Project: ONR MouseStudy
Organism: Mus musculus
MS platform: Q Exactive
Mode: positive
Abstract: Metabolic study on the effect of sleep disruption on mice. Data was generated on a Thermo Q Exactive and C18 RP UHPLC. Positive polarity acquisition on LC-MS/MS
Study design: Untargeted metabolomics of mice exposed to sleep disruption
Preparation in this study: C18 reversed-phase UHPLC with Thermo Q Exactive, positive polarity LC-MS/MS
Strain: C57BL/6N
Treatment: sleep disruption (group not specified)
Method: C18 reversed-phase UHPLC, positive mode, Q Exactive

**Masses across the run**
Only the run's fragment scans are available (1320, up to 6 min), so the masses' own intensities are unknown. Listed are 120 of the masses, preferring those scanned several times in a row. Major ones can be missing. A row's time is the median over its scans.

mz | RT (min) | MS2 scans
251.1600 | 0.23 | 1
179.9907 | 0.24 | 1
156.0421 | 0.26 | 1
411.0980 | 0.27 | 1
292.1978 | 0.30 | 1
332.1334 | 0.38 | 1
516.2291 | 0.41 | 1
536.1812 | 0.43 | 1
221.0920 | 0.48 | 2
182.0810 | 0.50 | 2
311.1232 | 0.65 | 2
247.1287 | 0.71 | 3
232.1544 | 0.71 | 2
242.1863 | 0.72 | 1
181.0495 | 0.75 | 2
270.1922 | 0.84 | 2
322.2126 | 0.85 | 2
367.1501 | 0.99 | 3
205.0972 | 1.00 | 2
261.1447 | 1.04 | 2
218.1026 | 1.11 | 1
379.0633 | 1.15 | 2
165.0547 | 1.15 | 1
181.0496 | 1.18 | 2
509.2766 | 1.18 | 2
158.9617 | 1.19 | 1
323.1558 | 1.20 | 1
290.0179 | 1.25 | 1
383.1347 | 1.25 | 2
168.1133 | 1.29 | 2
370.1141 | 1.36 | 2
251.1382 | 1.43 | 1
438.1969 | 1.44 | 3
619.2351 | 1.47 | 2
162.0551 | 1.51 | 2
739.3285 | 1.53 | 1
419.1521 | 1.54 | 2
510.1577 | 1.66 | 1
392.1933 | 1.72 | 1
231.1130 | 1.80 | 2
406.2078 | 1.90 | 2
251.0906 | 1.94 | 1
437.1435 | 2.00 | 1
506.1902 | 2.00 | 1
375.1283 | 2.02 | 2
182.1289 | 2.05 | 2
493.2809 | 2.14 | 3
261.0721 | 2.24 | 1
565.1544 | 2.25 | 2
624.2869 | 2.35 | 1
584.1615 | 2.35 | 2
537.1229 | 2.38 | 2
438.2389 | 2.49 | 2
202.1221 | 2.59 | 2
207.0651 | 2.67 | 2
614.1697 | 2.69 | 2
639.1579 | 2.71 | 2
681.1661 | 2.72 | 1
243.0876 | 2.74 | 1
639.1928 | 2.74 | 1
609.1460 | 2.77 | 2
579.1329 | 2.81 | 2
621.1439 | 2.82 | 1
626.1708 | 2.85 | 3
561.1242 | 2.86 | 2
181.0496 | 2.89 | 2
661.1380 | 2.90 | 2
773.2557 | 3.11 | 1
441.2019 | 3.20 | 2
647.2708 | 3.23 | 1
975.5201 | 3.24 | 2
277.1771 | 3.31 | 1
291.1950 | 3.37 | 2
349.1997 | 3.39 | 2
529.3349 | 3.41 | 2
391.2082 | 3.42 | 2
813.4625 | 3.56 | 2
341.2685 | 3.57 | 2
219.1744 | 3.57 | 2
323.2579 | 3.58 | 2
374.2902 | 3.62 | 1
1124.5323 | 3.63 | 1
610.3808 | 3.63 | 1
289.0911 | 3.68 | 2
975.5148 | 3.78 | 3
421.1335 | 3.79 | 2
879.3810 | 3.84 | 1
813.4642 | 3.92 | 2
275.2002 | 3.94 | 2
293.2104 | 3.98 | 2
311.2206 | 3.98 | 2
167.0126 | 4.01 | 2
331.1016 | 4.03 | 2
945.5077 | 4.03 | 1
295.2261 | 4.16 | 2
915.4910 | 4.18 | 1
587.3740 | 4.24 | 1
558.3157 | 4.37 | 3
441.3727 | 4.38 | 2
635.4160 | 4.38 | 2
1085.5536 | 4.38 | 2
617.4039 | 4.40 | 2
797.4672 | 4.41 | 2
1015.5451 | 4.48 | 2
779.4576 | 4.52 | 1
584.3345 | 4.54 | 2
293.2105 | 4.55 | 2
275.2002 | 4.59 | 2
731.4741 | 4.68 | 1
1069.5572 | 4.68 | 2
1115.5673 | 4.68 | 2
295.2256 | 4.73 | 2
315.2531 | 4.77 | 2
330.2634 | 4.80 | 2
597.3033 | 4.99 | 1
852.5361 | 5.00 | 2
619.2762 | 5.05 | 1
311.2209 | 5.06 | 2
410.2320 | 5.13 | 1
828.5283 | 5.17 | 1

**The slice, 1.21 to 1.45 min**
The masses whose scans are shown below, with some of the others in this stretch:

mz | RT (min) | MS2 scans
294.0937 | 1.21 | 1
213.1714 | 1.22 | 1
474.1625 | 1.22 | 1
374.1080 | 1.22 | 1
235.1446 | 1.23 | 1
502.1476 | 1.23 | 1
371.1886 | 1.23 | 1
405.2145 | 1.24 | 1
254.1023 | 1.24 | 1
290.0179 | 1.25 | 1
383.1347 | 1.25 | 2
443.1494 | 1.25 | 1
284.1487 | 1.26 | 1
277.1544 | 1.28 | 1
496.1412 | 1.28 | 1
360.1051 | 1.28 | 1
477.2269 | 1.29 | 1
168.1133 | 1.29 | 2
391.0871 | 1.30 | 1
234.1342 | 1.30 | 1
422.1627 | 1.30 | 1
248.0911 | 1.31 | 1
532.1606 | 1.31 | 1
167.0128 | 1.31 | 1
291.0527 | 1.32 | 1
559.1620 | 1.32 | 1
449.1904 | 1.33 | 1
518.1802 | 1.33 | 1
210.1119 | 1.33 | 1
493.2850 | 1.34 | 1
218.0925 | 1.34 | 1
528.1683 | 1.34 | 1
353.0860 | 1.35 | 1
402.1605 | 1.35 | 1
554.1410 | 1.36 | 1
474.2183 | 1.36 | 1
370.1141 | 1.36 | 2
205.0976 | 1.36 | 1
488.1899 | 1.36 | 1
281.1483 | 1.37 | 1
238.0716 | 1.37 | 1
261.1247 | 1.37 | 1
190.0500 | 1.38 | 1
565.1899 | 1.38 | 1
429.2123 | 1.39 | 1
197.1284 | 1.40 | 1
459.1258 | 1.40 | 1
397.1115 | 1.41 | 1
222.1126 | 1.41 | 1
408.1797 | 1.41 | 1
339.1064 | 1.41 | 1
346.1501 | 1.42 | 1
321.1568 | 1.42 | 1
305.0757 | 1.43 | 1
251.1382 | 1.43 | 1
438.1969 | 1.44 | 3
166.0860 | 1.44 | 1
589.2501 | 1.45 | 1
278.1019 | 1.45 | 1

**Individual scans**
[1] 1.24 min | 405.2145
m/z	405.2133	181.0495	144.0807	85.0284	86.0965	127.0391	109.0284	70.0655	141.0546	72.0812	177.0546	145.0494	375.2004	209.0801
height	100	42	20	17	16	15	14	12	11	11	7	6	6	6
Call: Small ions: 144.0807 C10H10N+, 86.0965 C5H12N+, 85.0284 C4H5O2+, 72.0812 C4H10N+, 70.0655 C4H8N+.

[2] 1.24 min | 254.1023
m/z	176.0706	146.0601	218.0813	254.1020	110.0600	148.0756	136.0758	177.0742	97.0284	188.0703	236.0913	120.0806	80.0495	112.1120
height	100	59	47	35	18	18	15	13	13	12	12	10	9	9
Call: The ion is C12H16NO5+.
Peak assignments: 254.1020 C12H16NO5+ (precursor); 236.0913 C12H14NO4+ (H2O lost); 218.0813 C12H12NO3+ (2 H2O lost); 188.0703 C11H10NO2+; 176.0706 C10H10NO2+ (C2H6O3 lost); 148.0756 C9H10NO+; 146.0601 C9H8NO+; 136.0758 C8H10NO+; 120.0806 C8H10N+; 110.0600 C6H8NO+; 97.0284 C5H5O2+; 80.0495 C5H6N+

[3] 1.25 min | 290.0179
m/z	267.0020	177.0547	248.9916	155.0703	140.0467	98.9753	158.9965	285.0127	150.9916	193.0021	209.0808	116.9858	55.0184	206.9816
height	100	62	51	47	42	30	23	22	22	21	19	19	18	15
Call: Reads as calcium adduct ion (CaC8H12NO8+).

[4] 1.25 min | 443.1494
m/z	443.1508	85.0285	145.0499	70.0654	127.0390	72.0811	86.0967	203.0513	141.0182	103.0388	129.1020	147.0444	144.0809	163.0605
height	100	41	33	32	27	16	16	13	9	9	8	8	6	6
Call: Small ions: 144.0809 C10H10N+, 103.0388 C4H7O3+, 86.0967 C5H12N+, 85.0285 C4H5O2+, 72.0811 C4H10N+, 70.0654 C4H8N+.

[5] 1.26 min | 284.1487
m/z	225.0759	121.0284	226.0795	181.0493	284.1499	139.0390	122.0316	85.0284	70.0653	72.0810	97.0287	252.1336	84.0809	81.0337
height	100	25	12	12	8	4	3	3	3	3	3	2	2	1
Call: Ion C14H22NO5+, likely [M]+ of C14H22NO5; structure open.
Chance of each structure for C14H22NO5 [M]+: COc1cc(C(=O)OCC[N+](C)(C)C)cc(OC)c1O (in silico), p=0.15; something else, p=0.85
Peak assignments: 284.1499 C14H22NO5+ (precursor); 225.0759 C11H13O5+ (C3H9N lost); 181.0493 C9H9O4+; 139.0390 C7H7O3+; 121.0284 C7H5O2+

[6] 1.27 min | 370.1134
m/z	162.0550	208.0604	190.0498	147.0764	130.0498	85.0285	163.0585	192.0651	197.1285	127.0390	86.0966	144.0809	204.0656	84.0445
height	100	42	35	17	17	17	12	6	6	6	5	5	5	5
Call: Ion C16H20NO9+, likely [M+H]+ of C16H19NO9; structure open.
Chance of each structure for C16H19NO9 [M+H]+: 7-hydroxy-2-oxindole-3-acetic acid beta-glucoside, O=C(O)CC1C(=O)Nc2c(OC3OC(CO)C(O)C(O)C3O)cccc21, p=0.14; something else, p=0.86
Peak assignments: 208.0604 C10H10NO4+; 204.0656 C11H10NO3+; 192.0651 C10H10NO3+; 190.0498 C10H8NO3+; 162.0550 C9H8NO2+; 144.0809 C10H10N+; 130.0498 C5H8NO3+; 127.0390 C6H7O3+; 86.0966 C5H12N+; 85.0285 C4H5O2+; 84.0445 C4H6NO+

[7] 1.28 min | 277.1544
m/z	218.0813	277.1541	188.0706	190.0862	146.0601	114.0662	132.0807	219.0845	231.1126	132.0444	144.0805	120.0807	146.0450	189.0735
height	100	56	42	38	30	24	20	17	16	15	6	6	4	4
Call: Ion formula probably C15H21N2O3+.
Peak assignments: 277.1541 C15H21N2O3+ (precursor); 231.1126 C13H15N2O2+ (C2H6O lost); 218.0813 C12H12NO3+ (C3H9N lost); 190.0862 C11H12NO2+ (C4H9NO lost); 188.0706 C11H10NO2+ (C4H11NO lost); 146.0601 C9H8NO+; 144.0805 C10H10N+; 132.0807 C9H10N+; 132.0444 C8H6NO+; 120.0807 C8H10N+

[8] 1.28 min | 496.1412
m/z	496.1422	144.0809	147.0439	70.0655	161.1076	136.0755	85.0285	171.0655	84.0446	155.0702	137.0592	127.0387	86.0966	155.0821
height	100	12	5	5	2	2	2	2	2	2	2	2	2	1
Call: Small ions: 161.1076 C10H13N2+, 144.0809 C10H10N+, 86.0966 C5H12N+, 85.0285 C4H5O2+, 84.0446 C4H6NO+, 70.0655 C4H8N+.

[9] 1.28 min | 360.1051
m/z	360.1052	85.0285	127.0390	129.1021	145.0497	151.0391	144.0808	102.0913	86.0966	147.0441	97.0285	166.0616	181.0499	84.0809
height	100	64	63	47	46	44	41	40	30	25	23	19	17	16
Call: Ion C16H19NNaO7+, likely [M+Na]+ of C16H19NO7; structure open. This ion alone may not settle the call.
Peak assignments: 360.1052 C16H19NNaO7+ (precursor); 181.0499 C9H9O4+; 166.0616 C9H10O3+•; 151.0391 C8H7O3+; 147.0441 C9H7O2+; 145.0497 C6H9O4+; 144.0808 C10H10N+; 127.0390 C6H7O3+; 102.0913 C5H12NO+; 97.0285 C5H5O2+; 86.0966 C5H12N+; 85.0285 C4H5O2+; 84.0809 C5H10N+

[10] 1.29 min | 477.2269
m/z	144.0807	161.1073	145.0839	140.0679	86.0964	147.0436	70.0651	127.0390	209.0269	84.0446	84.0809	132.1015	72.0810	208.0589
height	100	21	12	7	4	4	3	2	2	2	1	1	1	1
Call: Small ions: 161.1073 C10H13N2+, 144.0807 C10H10N+.

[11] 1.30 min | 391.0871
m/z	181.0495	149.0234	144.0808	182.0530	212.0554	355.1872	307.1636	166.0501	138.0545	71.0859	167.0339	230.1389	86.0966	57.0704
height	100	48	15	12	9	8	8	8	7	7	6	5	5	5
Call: Ion C15H19O12+, likely [M+H]+ of C15H18O12; structure open.
Chance of each structure for C15H18O12 [M+H]+: COc1cc(C(=O)OC(C(=O)O)C(O)C(O)C(O)C(=O)O)cc(OC)c1O (in silico), p=0.16; COc1cc(C(=O)O)cc(OC)c1OC(=O)C(O)C(O)C(O)C(O)C(=O)O (in silico), p=0.04; COC(=O)C(O)C(O)C(O)C(OC(=O)c1c(C)cc(O)c(O)c1O)C(=O)O, p=0.03; something else, p=0.77
Peak assignments: 181.0495 C9H9O4+; 167.0339 C8H7O4+; 149.0234 C8H5O3+; 71.0859 C5H11+; 57.0704 C4H9+

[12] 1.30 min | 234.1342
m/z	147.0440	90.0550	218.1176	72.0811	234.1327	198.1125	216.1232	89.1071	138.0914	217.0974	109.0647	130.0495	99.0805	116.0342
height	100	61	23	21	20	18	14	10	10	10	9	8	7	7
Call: Ion C10H20NO5+, likely [M+H]+ of C10H19NO5; structure open.

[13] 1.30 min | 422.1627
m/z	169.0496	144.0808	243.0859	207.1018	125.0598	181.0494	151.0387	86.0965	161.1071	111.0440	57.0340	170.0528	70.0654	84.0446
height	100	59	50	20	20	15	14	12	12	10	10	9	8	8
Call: Ion formula probably C17H28NO11+. A better scan would help confirm this.
Peak assignments: 243.0859 C11H15O6+; 207.1018 C12H15O3+; 181.0494 C9H9O4+; 169.0496 C8H9O4+; 151.0387 C8H7O3+; 125.0598 C7H9O2+; 111.0440 C6H7O2+; 57.0340 C3H5O+

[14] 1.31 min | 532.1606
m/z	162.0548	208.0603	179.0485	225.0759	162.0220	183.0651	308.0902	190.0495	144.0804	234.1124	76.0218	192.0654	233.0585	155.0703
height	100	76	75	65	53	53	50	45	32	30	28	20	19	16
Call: Ranked ion formulas (unconfirmed): C21H30N3O11S+, score 0.08. Small ions: 144.0804 C10H10N+.

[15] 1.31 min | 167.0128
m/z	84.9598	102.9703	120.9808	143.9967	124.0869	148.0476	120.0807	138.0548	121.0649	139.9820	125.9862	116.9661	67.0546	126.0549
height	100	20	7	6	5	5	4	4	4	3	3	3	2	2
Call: Reads as calcium adduct ion (CaC5H7N2O2+).

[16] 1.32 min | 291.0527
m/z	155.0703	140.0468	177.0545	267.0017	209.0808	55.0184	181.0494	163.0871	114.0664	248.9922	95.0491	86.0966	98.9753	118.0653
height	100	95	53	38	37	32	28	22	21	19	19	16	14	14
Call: Small ions: 118.0653 C8H8N+, 86.0966 C5H12N+, 55.0184 C3H3O+.

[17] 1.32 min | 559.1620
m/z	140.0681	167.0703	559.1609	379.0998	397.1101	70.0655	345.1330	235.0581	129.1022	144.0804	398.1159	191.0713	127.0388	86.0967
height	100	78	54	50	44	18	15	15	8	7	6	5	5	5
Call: Neutral losses: C6H10O5 to 397.1101, C6H12O6 to 379.0998, C12H20O10 to 235.0581. Small ions: 144.0804 C10H10N+, 70.0655 C4H8N+.

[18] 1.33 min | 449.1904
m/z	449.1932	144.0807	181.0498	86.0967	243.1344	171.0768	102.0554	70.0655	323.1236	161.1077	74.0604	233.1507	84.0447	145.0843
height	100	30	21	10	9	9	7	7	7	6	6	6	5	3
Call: Small ions: 144.0807 C10H10N+, 102.0554 C4H8NO2+, 86.0967 C5H12N+, 84.0447 C4H6NO+, 74.0604 C3H8NO+, 70.0655 C4H8N+.

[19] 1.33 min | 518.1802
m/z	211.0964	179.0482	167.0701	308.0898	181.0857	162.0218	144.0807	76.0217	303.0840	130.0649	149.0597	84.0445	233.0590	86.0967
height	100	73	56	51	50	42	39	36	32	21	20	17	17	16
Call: Ion C21H32N3O10S+, likely [M+H]+ of C21H31N3O10S; structure open.
Chance of each structure for C21H31N3O10S [M+H]+: COc1cc(C(CCO)SCC(NC(=O)CCC(N)C(=O)O)C(=O)NCC(=O)O)cc(OC)c1O (in silico), p=0.16; COc1cc(C(SCC(NC(=O)CCC(N)C(=O)O)C(=O)NCC(=O)O)C(C)O)cc(OC)c1O (in silico), p=0.03; something else, p=0.81
Peak assignments: 308.0898 C10H18N3O6S+; 211.0964 C11H15O4+; 181.0857 C10H13O3+; 167.0701 C9H11O3+; 162.0218 C5H8NO3S+; 149.0597 C9H9O2+; 144.0807 C10H10N+; 130.0649 C9H8N+; 86.0967 C5H12N+; 84.0445 C4H6NO+; 76.0217 C2H6NS+

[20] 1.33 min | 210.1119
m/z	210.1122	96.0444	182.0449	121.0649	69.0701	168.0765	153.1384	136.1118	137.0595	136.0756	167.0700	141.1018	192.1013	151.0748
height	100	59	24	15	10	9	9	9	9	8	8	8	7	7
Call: Ion C11H16NO3+, likely [M+H]+ of C11H15NO3; structure open.
Peak assignments: 210.1122 C11H16NO3+ (precursor); 192.1013 C11H14NO2+ (H2O lost); 167.0700 C9H11O3+ (C2H5N lost); 151.0748 C9H11O2+ (C2H5NO lost); 137.0595 C8H9O2+ (C3H7NO lost); 136.1118 C9H14N+ (C2H2O3 lost); 136.0756 C8H10NO+ (C3H6O2 lost); 121.0649 C8H9O+ (C3H7NO2 lost); 96.0444 C5H6NO+; 69.0701 C5H9+

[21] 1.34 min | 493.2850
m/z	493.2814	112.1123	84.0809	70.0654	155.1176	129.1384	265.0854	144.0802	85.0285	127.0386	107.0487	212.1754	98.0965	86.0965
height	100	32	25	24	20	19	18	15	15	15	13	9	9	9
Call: Small ions: 144.0802 C10H10N+, 129.1384 C7H17N2+, 112.1123 C7H14N+, 98.0965 C6H12N+, 86.0965 C5H12N+, 85.0285 C4H5O2+, 84.0809 C5H10N+, 70.0654 C4H8N+.

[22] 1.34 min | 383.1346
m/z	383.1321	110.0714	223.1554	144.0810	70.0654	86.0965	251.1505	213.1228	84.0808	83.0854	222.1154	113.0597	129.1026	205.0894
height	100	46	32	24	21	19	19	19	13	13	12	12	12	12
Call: Small ions: 144.0810 C10H10N+, 129.1026 C6H13N2O+, 86.0965 C5H12N+, 84.0808 C5H10N+, 83.0854 C6H11+, 70.0654 C4H8N+.

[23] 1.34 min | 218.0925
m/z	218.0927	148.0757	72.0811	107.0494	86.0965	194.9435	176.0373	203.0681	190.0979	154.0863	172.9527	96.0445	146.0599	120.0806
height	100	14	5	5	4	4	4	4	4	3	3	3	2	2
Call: Tentatively CN1C(=N)NC(=O)C1=Cc1ccc(O)cc1 (C11H11N3O2, [M+H]+).
Chance of each structure for C11H11N3O2 [M+H]+: CN1C(=N)NC(=O)C1=Cc1ccc(O)cc1, p=0.50; something else, p=0.50
Peak assignments: 218.0927 C11H12N3O2+ (precursor); 203.0681 C10H9N3O2+•; 190.0979 C10H12N3O+ (CO lost); 148.0757 C9H10NO+ (C2H2N2O lost); 146.0599 C9H8NO+ (C2H4N2O lost); 120.0806 C8H10N+ (C3H2N2O2 lost); 107.0494 C7H7O+; 96.0445 C5H6NO+

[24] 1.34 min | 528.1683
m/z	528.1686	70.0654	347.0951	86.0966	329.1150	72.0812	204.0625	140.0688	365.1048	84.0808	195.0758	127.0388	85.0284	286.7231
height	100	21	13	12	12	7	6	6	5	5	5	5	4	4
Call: Neutral losses: C12H20O10 to 204.0625. Small ions: 86.0966 C5H12N+, 85.0284 C4H5O2+, 84.0808 C5H10N+, 72.0812 C4H10N+, 70.0654 C4H8N+.

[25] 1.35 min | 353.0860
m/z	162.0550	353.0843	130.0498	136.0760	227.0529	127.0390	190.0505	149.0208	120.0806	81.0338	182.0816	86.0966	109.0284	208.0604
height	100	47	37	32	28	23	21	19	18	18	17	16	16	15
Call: Small ions: 136.0760 C8H10NO+, 130.0498 C5H8NO3+, 120.0806 C8H10N+, 86.0966 C5H12N+, 81.0338 C5H5O+.

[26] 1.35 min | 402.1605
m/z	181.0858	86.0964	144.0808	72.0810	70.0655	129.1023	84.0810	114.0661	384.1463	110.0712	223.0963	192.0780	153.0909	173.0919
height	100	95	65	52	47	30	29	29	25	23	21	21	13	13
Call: C21H22F2N3O3+ fits the precursor's mass; [M+H]+ of C21H21F2N3O3. Structure not assigned.
Peak assignments: 223.0963 C10H13N3O3+•; 192.0780 C6H11FN3O3+; 181.0858 C10H13O3+; 173.0919 C7H13N2O3+; 153.0909 C9H13O2+; 144.0808 C10H10N+; 129.1023 C6H13N2O+; 114.0661 C4H8N3O+; 110.0712 C5H8N3+; 86.0964 C5H12N+; 84.0810 C5H10N+; 72.0810 C4H10N+; 70.0655 C4H8N+

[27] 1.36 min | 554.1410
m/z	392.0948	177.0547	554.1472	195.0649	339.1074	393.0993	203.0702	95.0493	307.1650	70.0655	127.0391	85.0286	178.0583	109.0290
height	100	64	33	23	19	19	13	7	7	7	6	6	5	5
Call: Small ions: 95.0493 C6H7O+, 85.0286 C4H5O2+, 70.0655 C4H8N+.

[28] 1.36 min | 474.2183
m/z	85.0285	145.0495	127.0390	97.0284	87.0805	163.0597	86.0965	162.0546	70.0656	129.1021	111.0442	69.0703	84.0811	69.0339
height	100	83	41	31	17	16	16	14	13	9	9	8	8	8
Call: Ion C18H36NO13+, likely [M+NH4]+ of C18H32O13; structure open.
Peak assignments: 163.0597 C6H11O5+; 162.0546 C9H8NO2+; 145.0495 C6H9O4+; 127.0390 C6H7O3+; 111.0442 C6H7O2+; 97.0284 C5H5O2+; 87.0805 C5H11O+; 85.0285 C4H5O2+; 69.0703 C5H9+; 69.0339 C4H5O+

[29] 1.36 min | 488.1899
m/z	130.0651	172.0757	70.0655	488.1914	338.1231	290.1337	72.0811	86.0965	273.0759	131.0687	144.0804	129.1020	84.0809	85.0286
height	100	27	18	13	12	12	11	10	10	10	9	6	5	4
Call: Small ions: 144.0804 C10H10N+, 130.0651 C9H8N+, 86.0965 C5H12N+, 84.0809 C5H10N+, 72.0811 C4H10N+, 70.0655 C4H8N+.

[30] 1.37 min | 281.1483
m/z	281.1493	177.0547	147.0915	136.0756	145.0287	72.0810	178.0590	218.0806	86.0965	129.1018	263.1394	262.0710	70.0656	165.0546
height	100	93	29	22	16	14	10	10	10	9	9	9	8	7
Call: Ion formula probably C14H21N2O4+. A better scan would help confirm this.
Peak assignments: 281.1493 C14H21N2O4+ (precursor); 263.1394 C14H19N2O3+ (H2O lost); 218.0806 C12H12NO3+; 177.0547 C10H9O3+; 165.0546 C9H9O3+; 147.0915 C9H11N2+; 145.0287 C9H5O2+; 136.0756 C8H10NO+; 129.1018 C6H13N2O+; 86.0965 C5H12N+; 72.0810 C4H10N+; 70.0656 C4H8N+

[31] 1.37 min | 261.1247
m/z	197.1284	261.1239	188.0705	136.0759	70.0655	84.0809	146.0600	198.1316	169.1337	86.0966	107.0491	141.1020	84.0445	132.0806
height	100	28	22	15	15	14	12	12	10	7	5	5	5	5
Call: Tentative: cyclo(tyrosyl-prolyl) (C14H16N2O3, [M+H]+), O=C1NC(Cc2ccc(O)cc2)C(=O)N2CCCC12, or a close isomer.
Peak assignments: 261.1239 C14H17N2O3+ (precursor); 141.1020 C7H13N2O+; 136.0759 C8H10NO+; 107.0491 C7H7O+; 84.0445 C4H6NO+; 70.0655 C4H8N+

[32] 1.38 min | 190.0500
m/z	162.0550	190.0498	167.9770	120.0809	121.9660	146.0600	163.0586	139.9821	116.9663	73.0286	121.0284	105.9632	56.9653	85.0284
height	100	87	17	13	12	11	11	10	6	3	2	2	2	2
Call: Ion C10H8NO3+, likely [M+H]+ of C10H7NO3; structure open. A better scan would help confirm this.
Chance of each structure for C10H7NO3 [M+H]+: 2,8b-dihydro-1aH-oxireno[2,3-a][3]benzazepine-3,4-dione, O=C1NC2OC2c2ccccc2C1=O, p=0.13; Kynurenic acid, O=C(O)c1cc(=O)c2ccccc2[nH]1, p=0.08; oxepino[4,5-b]pyridine-3-carboxylic acid, O=C(O)c1cnc2c(c1)C=COC=C2, p=0.03; something else, p=0.76
Peak assignments: 190.0498 C10H8NO3+ (precursor); 162.0550 C9H8NO2+ (CO lost); 146.0600 C9H8NO+ (CO2 lost)

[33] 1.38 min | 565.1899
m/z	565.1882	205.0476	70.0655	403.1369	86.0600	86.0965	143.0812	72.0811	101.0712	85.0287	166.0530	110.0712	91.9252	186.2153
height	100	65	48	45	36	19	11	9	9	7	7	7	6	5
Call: Ranked ion formulas (unconfirmed): C26H30N4NaO9+, score 0.09. Neutral losses: C6H10O5 to 403.1369. Small ions: 143.0812 C6H11N2O2+, 101.0712 C4H9N2O+, 86.0965 C5H12N+, 86.0600 C4H8NO+, 85.0287 C4H5O2+, 72.0811 C4H10N+, 70.0655 C4H8N+.

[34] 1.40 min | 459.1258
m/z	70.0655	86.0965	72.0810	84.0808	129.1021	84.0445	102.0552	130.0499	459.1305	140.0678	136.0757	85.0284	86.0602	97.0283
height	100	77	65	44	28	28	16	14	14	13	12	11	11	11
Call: Small ions: 130.0499 C5H8NO3+, 102.0552 C4H8NO2+, 86.0965 C5H12N+, 86.0602 C4H8NO+, 85.0284 C4H5O2+, 84.0808 C5H10N+, 84.0445 C4H6NO+, 72.0810 C4H10N+, 70.0655 C4H8N+.

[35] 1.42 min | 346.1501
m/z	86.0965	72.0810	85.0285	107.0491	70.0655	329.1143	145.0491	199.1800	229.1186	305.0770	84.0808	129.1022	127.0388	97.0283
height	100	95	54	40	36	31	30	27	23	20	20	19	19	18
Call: The ion is C15H24NO8+.
Peak assignments: 145.0491 C6H9O4+; 127.0388 C6H7O3+; 107.0491 C7H7O+; 97.0283 C5H5O2+; 85.0285 C4H5O2+

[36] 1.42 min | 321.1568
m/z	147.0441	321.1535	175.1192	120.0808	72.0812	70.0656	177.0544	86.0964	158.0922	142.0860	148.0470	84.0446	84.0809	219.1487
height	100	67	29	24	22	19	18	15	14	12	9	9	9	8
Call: Ion C15H21N4O4+, likely [M+H]+ of C15H20N4O4; structure open.
Chance of each structure for C15H20N4O4 [M+H]+: N=C(N)NCCCC(NC(=O)C=Cc1ccc(O)cc1)C(=O)O (in silico), p=0.13; something else, p=0.87
Peak assignments: 321.1535 C15H21N4O4+ (precursor); 219.1487 C13H19N2O+; 177.0544 C10H9O3+; 175.1192 C6H15N4O2+; 158.0922 C6H12N3O2+; 147.0441 C9H7O2+; 142.0860 C7H12NO2+; 120.0808 C8H10N+; 86.0964 C5H12N+; 84.0809 C5H10N+; 84.0446 C4H6NO+; 72.0812 C4H10N+; 70.0656 C4H8N+

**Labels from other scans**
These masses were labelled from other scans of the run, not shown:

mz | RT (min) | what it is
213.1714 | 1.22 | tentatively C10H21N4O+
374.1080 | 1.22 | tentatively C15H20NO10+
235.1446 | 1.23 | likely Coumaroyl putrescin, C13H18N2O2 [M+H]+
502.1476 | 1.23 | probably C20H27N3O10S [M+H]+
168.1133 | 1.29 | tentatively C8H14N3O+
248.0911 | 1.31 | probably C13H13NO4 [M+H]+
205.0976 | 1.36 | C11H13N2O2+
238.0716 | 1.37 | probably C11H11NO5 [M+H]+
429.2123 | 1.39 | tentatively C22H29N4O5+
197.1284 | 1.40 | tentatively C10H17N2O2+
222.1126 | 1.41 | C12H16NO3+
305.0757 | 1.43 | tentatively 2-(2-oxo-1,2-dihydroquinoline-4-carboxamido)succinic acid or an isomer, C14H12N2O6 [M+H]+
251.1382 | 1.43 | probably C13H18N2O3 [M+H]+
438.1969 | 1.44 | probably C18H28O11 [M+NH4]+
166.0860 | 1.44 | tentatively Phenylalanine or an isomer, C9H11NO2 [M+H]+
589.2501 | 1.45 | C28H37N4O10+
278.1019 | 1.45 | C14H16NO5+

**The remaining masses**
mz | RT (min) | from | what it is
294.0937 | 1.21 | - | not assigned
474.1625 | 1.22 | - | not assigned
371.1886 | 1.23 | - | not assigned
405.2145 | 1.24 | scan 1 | not assigned
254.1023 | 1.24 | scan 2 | C12H16NO5+
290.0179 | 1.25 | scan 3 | probably a calcium adduct ion
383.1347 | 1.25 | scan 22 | not assigned
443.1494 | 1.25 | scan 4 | not assigned
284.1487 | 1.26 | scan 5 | probably C14H22NO5 [M]+
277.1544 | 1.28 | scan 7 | tentatively C15H21N2O3+
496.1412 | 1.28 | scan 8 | not assigned
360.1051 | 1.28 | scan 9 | probably C16H19NO7 [M+Na]+
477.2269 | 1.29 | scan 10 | not assigned
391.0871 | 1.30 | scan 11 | probably C15H18O12 [M+H]+
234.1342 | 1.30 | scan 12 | probably C10H19NO5 [M+H]+
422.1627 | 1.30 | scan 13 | tentatively C17H28NO11+
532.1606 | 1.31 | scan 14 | not assigned
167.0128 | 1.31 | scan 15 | probably a calcium adduct ion
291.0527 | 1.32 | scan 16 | not assigned
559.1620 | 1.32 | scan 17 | not assigned
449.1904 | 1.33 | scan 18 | not assigned
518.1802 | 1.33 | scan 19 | probably C21H31N3O10S [M+H]+
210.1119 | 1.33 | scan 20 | probably C11H15NO3 [M+H]+
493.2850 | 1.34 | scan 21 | not assigned
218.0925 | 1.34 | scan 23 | tentatively CN1C(=N)NC(=O)C1=Cc1ccc(O)cc1, C11H11N3O2 [M+H]+
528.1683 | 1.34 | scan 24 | not assigned
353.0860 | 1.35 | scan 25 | not assigned
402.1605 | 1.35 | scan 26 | probably C21H21F2N3O3 [M+H]+
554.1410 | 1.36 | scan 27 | not assigned
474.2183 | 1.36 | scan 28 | probably C18H32O13 [M+NH4]+
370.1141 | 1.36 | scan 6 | probably C16H19NO9 [M+H]+
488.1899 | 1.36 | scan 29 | not assigned
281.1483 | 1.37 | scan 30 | tentatively C14H21N2O4+
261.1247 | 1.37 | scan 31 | tentatively cyclo(tyrosyl-prolyl) or an isomer, C14H16N2O3 [M+H]+
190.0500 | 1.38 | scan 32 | probably C10H7NO3 [M+H]+
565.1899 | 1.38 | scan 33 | not assigned
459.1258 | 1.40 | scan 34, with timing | probably [M+K]+ of the molecule that gives 438.1969 (C18H28O11)
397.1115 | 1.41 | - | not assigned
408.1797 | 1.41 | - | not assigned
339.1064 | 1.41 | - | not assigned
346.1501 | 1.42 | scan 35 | C15H24NO8+
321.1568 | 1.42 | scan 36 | probably C15H20N4O4 [M+H]+

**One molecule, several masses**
- At 1.44 min, 2 masses probably come from one molecule, C18H28O11: 438.1969 [M+NH4]+ and 459.1258 [M+K]+.